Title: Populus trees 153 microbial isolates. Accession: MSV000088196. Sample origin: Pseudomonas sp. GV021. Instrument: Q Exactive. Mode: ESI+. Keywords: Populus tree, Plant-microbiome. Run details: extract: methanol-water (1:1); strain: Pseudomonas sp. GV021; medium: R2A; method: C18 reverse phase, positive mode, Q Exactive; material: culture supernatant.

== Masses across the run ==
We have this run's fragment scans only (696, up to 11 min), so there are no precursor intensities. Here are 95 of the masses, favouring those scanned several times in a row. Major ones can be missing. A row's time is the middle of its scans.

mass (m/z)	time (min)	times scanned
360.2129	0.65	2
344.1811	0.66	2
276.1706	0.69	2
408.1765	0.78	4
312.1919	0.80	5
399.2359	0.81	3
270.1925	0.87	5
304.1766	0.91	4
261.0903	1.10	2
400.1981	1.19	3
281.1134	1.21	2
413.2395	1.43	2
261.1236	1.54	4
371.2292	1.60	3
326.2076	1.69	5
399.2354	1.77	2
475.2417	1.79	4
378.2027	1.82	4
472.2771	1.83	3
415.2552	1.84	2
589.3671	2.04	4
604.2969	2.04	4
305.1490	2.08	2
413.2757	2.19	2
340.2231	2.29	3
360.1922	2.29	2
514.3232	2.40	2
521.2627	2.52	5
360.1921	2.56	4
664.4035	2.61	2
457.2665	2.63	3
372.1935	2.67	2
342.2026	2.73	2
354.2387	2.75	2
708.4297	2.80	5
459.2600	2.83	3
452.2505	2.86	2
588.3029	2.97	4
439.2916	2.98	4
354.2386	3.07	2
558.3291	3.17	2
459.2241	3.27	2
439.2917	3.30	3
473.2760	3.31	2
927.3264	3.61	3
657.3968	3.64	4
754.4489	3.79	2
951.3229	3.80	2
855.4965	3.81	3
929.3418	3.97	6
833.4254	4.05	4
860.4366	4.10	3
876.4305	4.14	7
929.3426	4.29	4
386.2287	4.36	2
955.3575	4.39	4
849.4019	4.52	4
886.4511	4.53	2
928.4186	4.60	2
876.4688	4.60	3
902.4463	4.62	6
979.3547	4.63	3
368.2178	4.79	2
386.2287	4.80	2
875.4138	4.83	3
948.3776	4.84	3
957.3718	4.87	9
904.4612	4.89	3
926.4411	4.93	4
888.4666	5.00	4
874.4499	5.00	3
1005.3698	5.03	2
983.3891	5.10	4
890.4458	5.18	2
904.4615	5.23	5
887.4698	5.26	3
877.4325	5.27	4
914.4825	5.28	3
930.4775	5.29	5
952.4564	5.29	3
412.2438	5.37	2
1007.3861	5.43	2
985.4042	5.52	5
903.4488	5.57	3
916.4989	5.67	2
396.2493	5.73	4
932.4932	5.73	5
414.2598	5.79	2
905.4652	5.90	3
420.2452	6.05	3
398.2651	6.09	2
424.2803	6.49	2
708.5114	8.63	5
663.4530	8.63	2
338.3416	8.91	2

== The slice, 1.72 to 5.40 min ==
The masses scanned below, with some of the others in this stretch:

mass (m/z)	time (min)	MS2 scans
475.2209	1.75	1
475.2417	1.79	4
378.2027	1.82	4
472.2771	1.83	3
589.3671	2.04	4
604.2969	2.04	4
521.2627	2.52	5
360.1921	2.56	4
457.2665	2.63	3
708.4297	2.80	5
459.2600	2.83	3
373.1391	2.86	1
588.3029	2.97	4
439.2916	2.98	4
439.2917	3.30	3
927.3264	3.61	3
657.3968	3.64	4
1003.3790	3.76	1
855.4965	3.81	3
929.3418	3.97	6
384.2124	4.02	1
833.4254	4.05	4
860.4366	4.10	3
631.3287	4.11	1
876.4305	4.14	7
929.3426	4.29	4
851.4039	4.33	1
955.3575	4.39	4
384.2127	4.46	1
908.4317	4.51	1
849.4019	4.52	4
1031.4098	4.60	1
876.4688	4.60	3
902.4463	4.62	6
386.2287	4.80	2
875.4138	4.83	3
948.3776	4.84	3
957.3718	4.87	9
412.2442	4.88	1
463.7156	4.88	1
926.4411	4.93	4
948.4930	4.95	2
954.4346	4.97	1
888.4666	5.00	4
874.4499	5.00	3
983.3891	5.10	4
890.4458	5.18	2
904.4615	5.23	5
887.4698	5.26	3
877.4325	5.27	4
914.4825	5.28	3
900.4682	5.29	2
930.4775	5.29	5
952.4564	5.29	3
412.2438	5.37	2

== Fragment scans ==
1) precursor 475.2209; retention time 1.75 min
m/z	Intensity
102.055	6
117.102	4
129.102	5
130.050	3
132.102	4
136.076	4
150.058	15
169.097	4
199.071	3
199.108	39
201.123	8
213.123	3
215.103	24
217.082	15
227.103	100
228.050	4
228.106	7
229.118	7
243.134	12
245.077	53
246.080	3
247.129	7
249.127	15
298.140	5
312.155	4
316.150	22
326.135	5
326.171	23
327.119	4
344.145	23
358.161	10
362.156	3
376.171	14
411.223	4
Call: C20H35N4O7S+; most likely C20H34N4O7S as [M+H]+. No structure assigned. Confidence 0.96.
Annotated peaks:
- 102.055 C4H8NO2+
- 117.102 C5H13N2O+
- 129.102 C6H13N2O+
- 150.058 C5H12NO2S+
- 199.108 C9H15N2O3+
- 201.123 C9H17N2O3+
- 215.103 C9H15N2O4+
- 217.082 C8H13N2O5+
- 227.103 C10H15N2O4+
- 228.050 C9H10NO6+
- 229.118 C10H17N2O4+
- 243.134 C11H19N2O4+
- 245.077 C9H13N2O6+
- 247.129 C10H19N2O5+
- 298.140 C13H20N3O5+
- 316.150 C13H22N3O6+
- 326.135 C14H20N3O6+
- 326.171 C15H24N3O5+
- 344.145 C14H22N3O7+
- 358.161 C15H24N3O7+
- 411.223 C19H31N4O6+ loss of CH4OS

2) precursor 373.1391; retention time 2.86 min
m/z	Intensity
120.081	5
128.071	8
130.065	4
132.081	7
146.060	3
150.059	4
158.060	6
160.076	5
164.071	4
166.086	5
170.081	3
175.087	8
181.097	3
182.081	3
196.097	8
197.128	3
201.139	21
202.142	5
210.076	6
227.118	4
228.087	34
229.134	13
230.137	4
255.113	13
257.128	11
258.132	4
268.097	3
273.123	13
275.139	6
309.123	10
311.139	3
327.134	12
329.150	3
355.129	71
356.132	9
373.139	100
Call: C19H21N2O6+; most likely C19H20N2O6 as [M+H]+. No structure assigned. Confidence 0.84.
Annotated peaks:
- 120.081 C8H10N+
- 128.071 C6H10NO2+
- 130.065 C9H8N+
- 132.081 C9H10N+
- 146.060 C9H8NO+
- 158.060 C10H8NO+
- 160.076 C10H10NO+
- 164.071 C9H10NO2+
- 166.086 C9H12NO2+
- 175.087 C10H11N2O+
- 181.097 C9H13N2O2+
- 182.081 C9H12NO3+
- 196.097 C10H14NO3+
- 201.139 C13H17N2+
- 210.076 C10H12NO4+
- 227.118 C14H15N2O+
- 228.087 C10H14NO5+
- 229.134 C14H17N2O+
- 255.113 C15H15N2O2+
- 257.128 C15H17N2O2+
- 273.123 C15H17N2O3+
- 275.139 C15H19N2O3+ loss of C4H2O3
- 309.123 C18H17N2O3+ loss of CH2O2 + H2O
- 311.139 C18H19N2O3+ loss of CH2O3
- 327.134 C18H19N2O4+ loss of CH2O2
- 355.129 C19H19N2O5+ loss of H2O
- 373.139 C19H21N2O6+ precursor

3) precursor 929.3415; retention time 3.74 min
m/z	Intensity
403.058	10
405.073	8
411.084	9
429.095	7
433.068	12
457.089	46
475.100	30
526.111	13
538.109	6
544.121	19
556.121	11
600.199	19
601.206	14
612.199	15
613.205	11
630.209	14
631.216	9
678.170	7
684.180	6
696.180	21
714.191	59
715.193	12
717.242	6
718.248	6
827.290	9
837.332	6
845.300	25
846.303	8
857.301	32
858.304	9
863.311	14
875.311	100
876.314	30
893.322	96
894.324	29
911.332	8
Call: Precursor loses 2 H2O to 893.322, 3 H2O to 875.311.

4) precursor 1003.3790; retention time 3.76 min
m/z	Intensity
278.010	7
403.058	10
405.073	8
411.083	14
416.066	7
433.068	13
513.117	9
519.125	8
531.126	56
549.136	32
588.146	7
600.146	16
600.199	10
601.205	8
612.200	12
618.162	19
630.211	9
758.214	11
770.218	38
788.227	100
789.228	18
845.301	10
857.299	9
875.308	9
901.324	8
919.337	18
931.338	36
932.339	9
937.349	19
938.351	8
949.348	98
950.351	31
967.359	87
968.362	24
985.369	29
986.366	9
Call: Precursor loses H2O to 985.369, 2 H2O to 967.359, 3 H2O to 949.348.

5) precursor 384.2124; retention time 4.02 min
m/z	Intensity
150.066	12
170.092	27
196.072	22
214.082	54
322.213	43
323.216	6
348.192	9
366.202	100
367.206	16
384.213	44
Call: The ion is C18H30N3O6+. Confidence 0.94.
Annotated peaks:
- 150.066 C7H8N3O+
- 170.092 C7H12N3O2+
- 196.072 C8H10N3O3+
- 214.082 C8H12N3O4+
- 322.213 C17H28N3O3+ loss of CH2O3
- 348.192 C18H26N3O4+ loss of 2 H2O
- 366.202 C18H28N3O5+ loss of H2O
- 384.213 C18H30N3O6+ precursor

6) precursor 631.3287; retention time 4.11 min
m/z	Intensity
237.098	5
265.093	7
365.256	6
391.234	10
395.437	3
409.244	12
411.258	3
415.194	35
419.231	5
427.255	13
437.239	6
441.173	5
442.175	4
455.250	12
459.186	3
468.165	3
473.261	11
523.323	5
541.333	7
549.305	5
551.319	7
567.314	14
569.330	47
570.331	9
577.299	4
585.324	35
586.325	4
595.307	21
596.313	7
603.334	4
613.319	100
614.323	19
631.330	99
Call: Ion C36H44FN4O5+; neutral C36H43FN4O5, RDBE 17; structure open.
Annotated peaks:
- 237.098 C10H13N4O3+
- 265.093 C11H13N4O4+
- 391.234 C20H31N4O4+
- 409.244 C20H33N4O5+
- 415.194 C25H24FN4O+
- 419.231 C21H31N4O5+
- 427.255 C29H32FN2+
- 437.239 C30H30FN2+
- 441.173 C26H22FN4O2+
- 473.261 C30H34FN2O2+
- 541.333 C34H42FN4O+ loss of C2H2O4
- 549.305 C35H38FN4O+
- 567.314 C35H40FN4O2+ loss of CH2O2 + H2O
- 569.330 C35H42FN4O2+ loss of CH2O3
- 577.299 C36H38FN4O2+ loss of 3 H2O
- 585.324 C35H42FN4O3+ loss of CH2O2
- 595.307 C36H40FN4O3+ loss of 2 H2O
- 603.334 C35H44FN4O4+ loss of CO
- 613.319 C36H42FN4O4+ loss of H2O
- 631.330 C36H44FN4O5+ precursor

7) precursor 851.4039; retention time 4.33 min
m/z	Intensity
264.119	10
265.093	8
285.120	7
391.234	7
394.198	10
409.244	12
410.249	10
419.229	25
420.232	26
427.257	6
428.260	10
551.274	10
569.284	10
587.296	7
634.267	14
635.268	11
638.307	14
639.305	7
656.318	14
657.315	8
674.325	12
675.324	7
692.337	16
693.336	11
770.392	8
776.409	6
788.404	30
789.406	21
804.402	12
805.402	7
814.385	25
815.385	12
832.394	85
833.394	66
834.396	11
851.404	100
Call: Precursor loses H2O to 833.394, 2 H2O to 815.385.

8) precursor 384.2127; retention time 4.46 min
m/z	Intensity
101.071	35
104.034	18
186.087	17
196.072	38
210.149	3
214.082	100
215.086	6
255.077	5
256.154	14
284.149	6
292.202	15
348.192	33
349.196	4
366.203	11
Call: The ion is C18H30N3O6+. Confidence 0.91.
Annotated peaks:
- 101.071 C4H9N2O+
- 104.034 C3H6NO3+
- 186.087 C7H12N3O3+
- 196.072 C8H10N3O3+
- 214.082 C8H12N3O4+
- 256.154 C13H22NO4+
- 284.149 C14H22NO5+
- 292.202 C16H26N3O2+ loss of C2H4O4
- 348.192 C18H26N3O4+ loss of 2 H2O
- 366.203 C18H28N3O5+ loss of H2O

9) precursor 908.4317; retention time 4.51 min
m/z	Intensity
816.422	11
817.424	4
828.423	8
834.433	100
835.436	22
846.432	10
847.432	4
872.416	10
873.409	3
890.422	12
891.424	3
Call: Precursor loses H2O to 890.422, C2H2O3 to 834.433.

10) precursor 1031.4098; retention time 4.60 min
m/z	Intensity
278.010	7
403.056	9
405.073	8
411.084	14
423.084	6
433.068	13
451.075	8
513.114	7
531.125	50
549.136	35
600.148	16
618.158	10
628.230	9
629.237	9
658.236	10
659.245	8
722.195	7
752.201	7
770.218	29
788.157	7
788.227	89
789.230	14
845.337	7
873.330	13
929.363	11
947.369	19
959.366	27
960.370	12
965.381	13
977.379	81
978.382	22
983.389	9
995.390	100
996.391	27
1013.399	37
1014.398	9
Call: Precursor loses H2O to 1013.399, 2 H2O to 995.390, 3 H2O to 977.379.

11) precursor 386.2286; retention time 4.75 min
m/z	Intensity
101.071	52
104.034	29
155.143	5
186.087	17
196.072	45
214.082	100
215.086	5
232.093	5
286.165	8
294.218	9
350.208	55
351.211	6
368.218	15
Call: C18H32N3O6+; most likely C18H31N3O6 as [M+H]+. No structure assigned. Confidence 0.92. Class: Carboxylic acids and derivatives.
Chance of each structure for C18H31N3O6 [M+H]+:
- CCCCCCCCCC(=O)NC(C(=O)NC1CCNC1=O)C(O)C(=O)O (in silico) 0.12
- other 0.88
Annotated peaks:
- 101.071 C4H9N2O+
- 104.034 C3H6NO3+
- 155.143 C10H19O+
- 186.087 C7H12N3O3+
- 196.072 C8H10N3O3+
- 214.082 C8H12N3O4+
- 232.093 C8H14N3O5+
- 286.165 C14H24NO5+
- 294.218 C16H28N3O2+ loss of C2H4O4
- 350.208 C18H28N3O4+ loss of 2 H2O
- 368.218 C18H30N3O5+ loss of H2O

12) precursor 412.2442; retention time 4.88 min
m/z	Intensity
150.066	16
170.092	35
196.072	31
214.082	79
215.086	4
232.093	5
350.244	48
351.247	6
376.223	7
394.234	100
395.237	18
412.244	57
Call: Precursor loses H2O to 394.234. Fragments with one fitting formula: 170.092 C7H12N3O2+.

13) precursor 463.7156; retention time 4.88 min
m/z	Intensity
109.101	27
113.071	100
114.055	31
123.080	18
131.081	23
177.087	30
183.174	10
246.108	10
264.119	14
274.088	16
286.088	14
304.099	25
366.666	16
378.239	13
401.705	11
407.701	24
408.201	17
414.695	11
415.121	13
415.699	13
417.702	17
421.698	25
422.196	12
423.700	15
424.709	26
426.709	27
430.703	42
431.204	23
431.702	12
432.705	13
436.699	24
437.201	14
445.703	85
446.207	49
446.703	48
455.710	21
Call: Fragments with one fitting formula: 131.081 C5H11N2O2+, 123.080 C8H11O+, 114.055 C5H8NO2+, 113.071 C5H9N2O+, 109.101 C8H13+.

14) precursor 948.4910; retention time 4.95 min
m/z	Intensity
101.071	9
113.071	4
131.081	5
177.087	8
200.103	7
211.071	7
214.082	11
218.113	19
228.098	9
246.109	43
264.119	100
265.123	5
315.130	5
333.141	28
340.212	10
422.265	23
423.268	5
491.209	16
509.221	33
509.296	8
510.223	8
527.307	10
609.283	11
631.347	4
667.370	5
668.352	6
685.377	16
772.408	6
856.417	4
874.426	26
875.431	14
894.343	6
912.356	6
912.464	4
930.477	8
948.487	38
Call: Fragments with one fitting formula: 131.081 C5H11N2O2+, 101.071 C4H9N2O+.

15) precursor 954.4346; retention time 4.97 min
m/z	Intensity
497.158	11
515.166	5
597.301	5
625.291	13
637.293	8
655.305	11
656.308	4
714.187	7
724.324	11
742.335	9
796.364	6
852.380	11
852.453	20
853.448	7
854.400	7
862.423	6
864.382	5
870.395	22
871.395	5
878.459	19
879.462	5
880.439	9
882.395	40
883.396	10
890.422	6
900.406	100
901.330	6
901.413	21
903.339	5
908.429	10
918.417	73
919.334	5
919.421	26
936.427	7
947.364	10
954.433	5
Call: Precursor loses 2 H2O to 918.417, 3 H2O to 900.406.

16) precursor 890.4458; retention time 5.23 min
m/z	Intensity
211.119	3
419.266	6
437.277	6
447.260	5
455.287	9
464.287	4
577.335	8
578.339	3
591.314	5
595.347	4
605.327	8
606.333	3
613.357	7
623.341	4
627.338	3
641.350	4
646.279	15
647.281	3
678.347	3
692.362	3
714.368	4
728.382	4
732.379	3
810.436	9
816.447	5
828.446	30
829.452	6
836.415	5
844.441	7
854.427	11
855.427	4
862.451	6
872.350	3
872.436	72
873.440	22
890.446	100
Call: Precursor loses H2O to 872.436, 2 H2O to 854.427.

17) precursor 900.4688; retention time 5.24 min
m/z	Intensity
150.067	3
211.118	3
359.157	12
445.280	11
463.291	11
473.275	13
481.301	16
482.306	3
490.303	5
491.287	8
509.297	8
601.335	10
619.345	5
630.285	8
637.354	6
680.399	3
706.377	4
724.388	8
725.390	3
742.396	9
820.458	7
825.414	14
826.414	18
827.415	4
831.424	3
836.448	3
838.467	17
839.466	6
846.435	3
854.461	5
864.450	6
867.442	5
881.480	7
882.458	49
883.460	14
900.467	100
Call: Precursor loses H2O to 882.458, 2 H2O to 864.450.

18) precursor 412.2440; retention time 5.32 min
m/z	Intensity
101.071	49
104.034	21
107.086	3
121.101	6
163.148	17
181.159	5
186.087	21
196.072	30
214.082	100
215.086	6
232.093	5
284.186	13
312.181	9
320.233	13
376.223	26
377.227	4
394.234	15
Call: The ion is C20H34N3O6+. Confidence 0.93. Class: Carboxylic acids and derivatives.
Annotated peaks:
- 101.071 C4H9N2O+
- 104.034 C3H6NO3+
- 121.101 C9H13+
- 163.148 C12H19+
- 181.159 C12H21O+
- 186.087 C7H12N3O3+
- 196.072 C8H10N3O3+
- 214.082 C8H12N3O4+
- 232.093 C8H14N3O5+
- 284.186 C15H26NO4+
- 312.181 C16H26NO5+
- 320.233 C18H30N3O2+ loss of C2H4O4
- 376.223 C20H30N3O4+ loss of 2 H2O
- 394.234 C20H32N3O5+ loss of H2O

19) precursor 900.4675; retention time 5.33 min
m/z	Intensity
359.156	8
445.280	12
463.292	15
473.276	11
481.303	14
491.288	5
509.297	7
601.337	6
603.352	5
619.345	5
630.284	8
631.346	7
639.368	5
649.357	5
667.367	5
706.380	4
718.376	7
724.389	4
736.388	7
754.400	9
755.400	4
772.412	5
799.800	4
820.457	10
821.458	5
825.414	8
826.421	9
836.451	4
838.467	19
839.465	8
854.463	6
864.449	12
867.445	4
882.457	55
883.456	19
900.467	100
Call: Best ion formula, uncertain: C55H66NO10+. Confidence 0.56.
Annotated peaks:
- 359.156 C16H25NO8+•
- 445.280 C23H41O8+
- 463.292 C23H43O9+
- 473.276 C24H41O9+
- 481.303 C26H43NO7+•
- 509.297 C27H43NO8+•
- 601.337 C34H49O9+
- 603.352 C34H51O9+
- 639.368 C41H51O6+
- 718.376 C45H52NO7+
- 736.388 C45H54NO8+
- 754.400 C53H54O4+•
- 820.457 C54H62NO6+ loss of CH4O4
- 836.451 C54H62NO7+ loss of CH2O2 + H2O
- 838.467 C54H64NO7+ loss of CH2O3
- 854.463 C54H64NO8+ loss of CH2O2
- 864.449 C55H62NO8+ loss of 2 H2O
- 882.457 C55H64NO9+ loss of H2O
- 900.467 C55H66NO10+ precursor

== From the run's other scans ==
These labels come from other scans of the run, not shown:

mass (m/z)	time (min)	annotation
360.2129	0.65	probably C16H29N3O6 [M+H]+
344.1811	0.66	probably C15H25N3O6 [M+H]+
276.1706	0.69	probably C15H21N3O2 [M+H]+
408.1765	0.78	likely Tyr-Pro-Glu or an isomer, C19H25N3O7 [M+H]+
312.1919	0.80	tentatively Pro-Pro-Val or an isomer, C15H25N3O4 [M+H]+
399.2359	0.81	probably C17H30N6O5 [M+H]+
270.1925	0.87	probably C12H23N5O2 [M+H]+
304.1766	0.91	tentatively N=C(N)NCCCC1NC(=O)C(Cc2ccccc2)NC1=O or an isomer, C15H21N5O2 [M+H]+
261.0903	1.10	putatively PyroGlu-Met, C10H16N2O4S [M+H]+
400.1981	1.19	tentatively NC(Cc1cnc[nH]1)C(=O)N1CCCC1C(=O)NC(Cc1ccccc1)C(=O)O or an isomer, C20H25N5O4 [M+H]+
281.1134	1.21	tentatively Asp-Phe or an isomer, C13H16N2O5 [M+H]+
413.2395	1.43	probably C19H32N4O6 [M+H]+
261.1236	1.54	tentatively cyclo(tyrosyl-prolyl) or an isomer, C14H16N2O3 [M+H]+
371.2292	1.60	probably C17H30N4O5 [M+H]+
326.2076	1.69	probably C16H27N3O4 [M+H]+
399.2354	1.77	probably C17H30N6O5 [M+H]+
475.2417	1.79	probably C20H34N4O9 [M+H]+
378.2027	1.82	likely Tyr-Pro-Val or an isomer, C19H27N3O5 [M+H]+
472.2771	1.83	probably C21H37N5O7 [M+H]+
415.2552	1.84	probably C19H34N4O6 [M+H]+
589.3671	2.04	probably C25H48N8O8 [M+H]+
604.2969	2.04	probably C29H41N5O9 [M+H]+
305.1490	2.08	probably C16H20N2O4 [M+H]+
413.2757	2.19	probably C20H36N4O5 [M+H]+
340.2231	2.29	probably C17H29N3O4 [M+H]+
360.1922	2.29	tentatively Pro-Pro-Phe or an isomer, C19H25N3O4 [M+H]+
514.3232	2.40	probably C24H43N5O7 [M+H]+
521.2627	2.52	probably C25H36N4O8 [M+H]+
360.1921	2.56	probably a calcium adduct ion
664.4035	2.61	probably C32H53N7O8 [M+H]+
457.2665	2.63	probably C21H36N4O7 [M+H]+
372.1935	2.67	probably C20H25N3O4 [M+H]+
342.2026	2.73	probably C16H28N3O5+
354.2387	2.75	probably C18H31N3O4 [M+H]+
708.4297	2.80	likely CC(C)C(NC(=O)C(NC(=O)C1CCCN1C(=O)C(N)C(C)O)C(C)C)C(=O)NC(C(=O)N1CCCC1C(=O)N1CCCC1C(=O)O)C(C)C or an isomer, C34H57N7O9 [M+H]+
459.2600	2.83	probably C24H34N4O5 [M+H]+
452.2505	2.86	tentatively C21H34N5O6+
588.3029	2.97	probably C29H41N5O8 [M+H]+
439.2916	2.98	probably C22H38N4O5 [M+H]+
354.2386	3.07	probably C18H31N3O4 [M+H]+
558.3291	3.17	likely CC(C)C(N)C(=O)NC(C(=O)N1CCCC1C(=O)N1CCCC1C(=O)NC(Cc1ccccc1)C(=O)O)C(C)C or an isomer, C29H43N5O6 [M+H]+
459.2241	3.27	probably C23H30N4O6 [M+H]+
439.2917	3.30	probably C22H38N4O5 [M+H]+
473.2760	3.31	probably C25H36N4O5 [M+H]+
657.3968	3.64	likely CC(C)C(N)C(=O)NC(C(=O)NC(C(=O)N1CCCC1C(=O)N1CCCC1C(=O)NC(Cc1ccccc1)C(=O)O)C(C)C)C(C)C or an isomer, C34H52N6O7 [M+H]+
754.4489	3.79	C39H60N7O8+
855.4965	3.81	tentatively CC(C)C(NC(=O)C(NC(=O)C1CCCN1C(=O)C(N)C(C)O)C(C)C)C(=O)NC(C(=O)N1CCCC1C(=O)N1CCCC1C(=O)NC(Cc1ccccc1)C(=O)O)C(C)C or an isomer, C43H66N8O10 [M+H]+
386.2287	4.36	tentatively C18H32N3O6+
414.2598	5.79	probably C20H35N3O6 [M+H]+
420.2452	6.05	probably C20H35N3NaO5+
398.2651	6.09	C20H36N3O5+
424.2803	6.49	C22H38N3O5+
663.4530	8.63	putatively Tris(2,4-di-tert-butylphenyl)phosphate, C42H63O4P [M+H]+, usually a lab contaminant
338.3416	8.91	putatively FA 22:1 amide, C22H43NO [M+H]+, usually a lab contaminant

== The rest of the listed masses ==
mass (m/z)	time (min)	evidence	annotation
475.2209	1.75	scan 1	probably C20H34N4O7S [M+H]+
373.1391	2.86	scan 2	probably C19H20N2O6 [M+H]+
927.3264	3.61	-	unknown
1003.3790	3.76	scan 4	unknown
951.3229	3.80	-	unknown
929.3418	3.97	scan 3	unknown
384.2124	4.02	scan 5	C18H30N3O6+
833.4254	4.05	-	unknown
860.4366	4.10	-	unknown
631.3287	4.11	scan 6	C36H44FN4O5+
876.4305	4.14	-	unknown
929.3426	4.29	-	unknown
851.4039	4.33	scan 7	unknown
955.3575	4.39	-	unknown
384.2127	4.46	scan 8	C18H30N3O6+
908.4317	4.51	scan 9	unknown
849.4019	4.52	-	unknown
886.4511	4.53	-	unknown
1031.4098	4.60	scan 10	unknown
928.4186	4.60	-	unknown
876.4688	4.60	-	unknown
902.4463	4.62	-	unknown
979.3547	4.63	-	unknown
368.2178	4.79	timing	probably [M+H-H2O]+ of the molecule that gives 386.2287 (C18H31N3O6)
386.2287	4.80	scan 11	probably C18H31N3O6 [M+H]+
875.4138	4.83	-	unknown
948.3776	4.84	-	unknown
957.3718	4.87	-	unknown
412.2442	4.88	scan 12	unknown
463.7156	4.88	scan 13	unknown
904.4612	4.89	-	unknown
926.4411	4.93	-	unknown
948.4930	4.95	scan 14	unknown
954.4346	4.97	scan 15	unknown
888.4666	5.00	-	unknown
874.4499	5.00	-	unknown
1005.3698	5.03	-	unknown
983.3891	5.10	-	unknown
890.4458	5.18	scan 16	unknown
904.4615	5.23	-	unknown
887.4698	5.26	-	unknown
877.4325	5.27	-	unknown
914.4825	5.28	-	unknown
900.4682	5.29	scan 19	tentatively C55H66NO10+
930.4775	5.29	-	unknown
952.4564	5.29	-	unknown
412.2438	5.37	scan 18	C20H34N3O6+
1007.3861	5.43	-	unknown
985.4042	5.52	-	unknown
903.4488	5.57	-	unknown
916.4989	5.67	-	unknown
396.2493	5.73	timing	probably [M+H-H2O]+ of the molecule that gives 414.2598 (C20H35N3O6)
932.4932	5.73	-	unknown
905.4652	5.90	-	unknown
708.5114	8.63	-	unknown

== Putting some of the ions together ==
- At 4.80 min, 2 masses probably come from one molecule, C18H31N3O6: 386.2287 [M+H]+ and 368.2178 [M+H-H2O]+.
- At 5.79 min, 2 masses probably come from one molecule, C20H35N3O6: 414.2598 [M+H]+ and 396.2493 [M+H-H2O]+.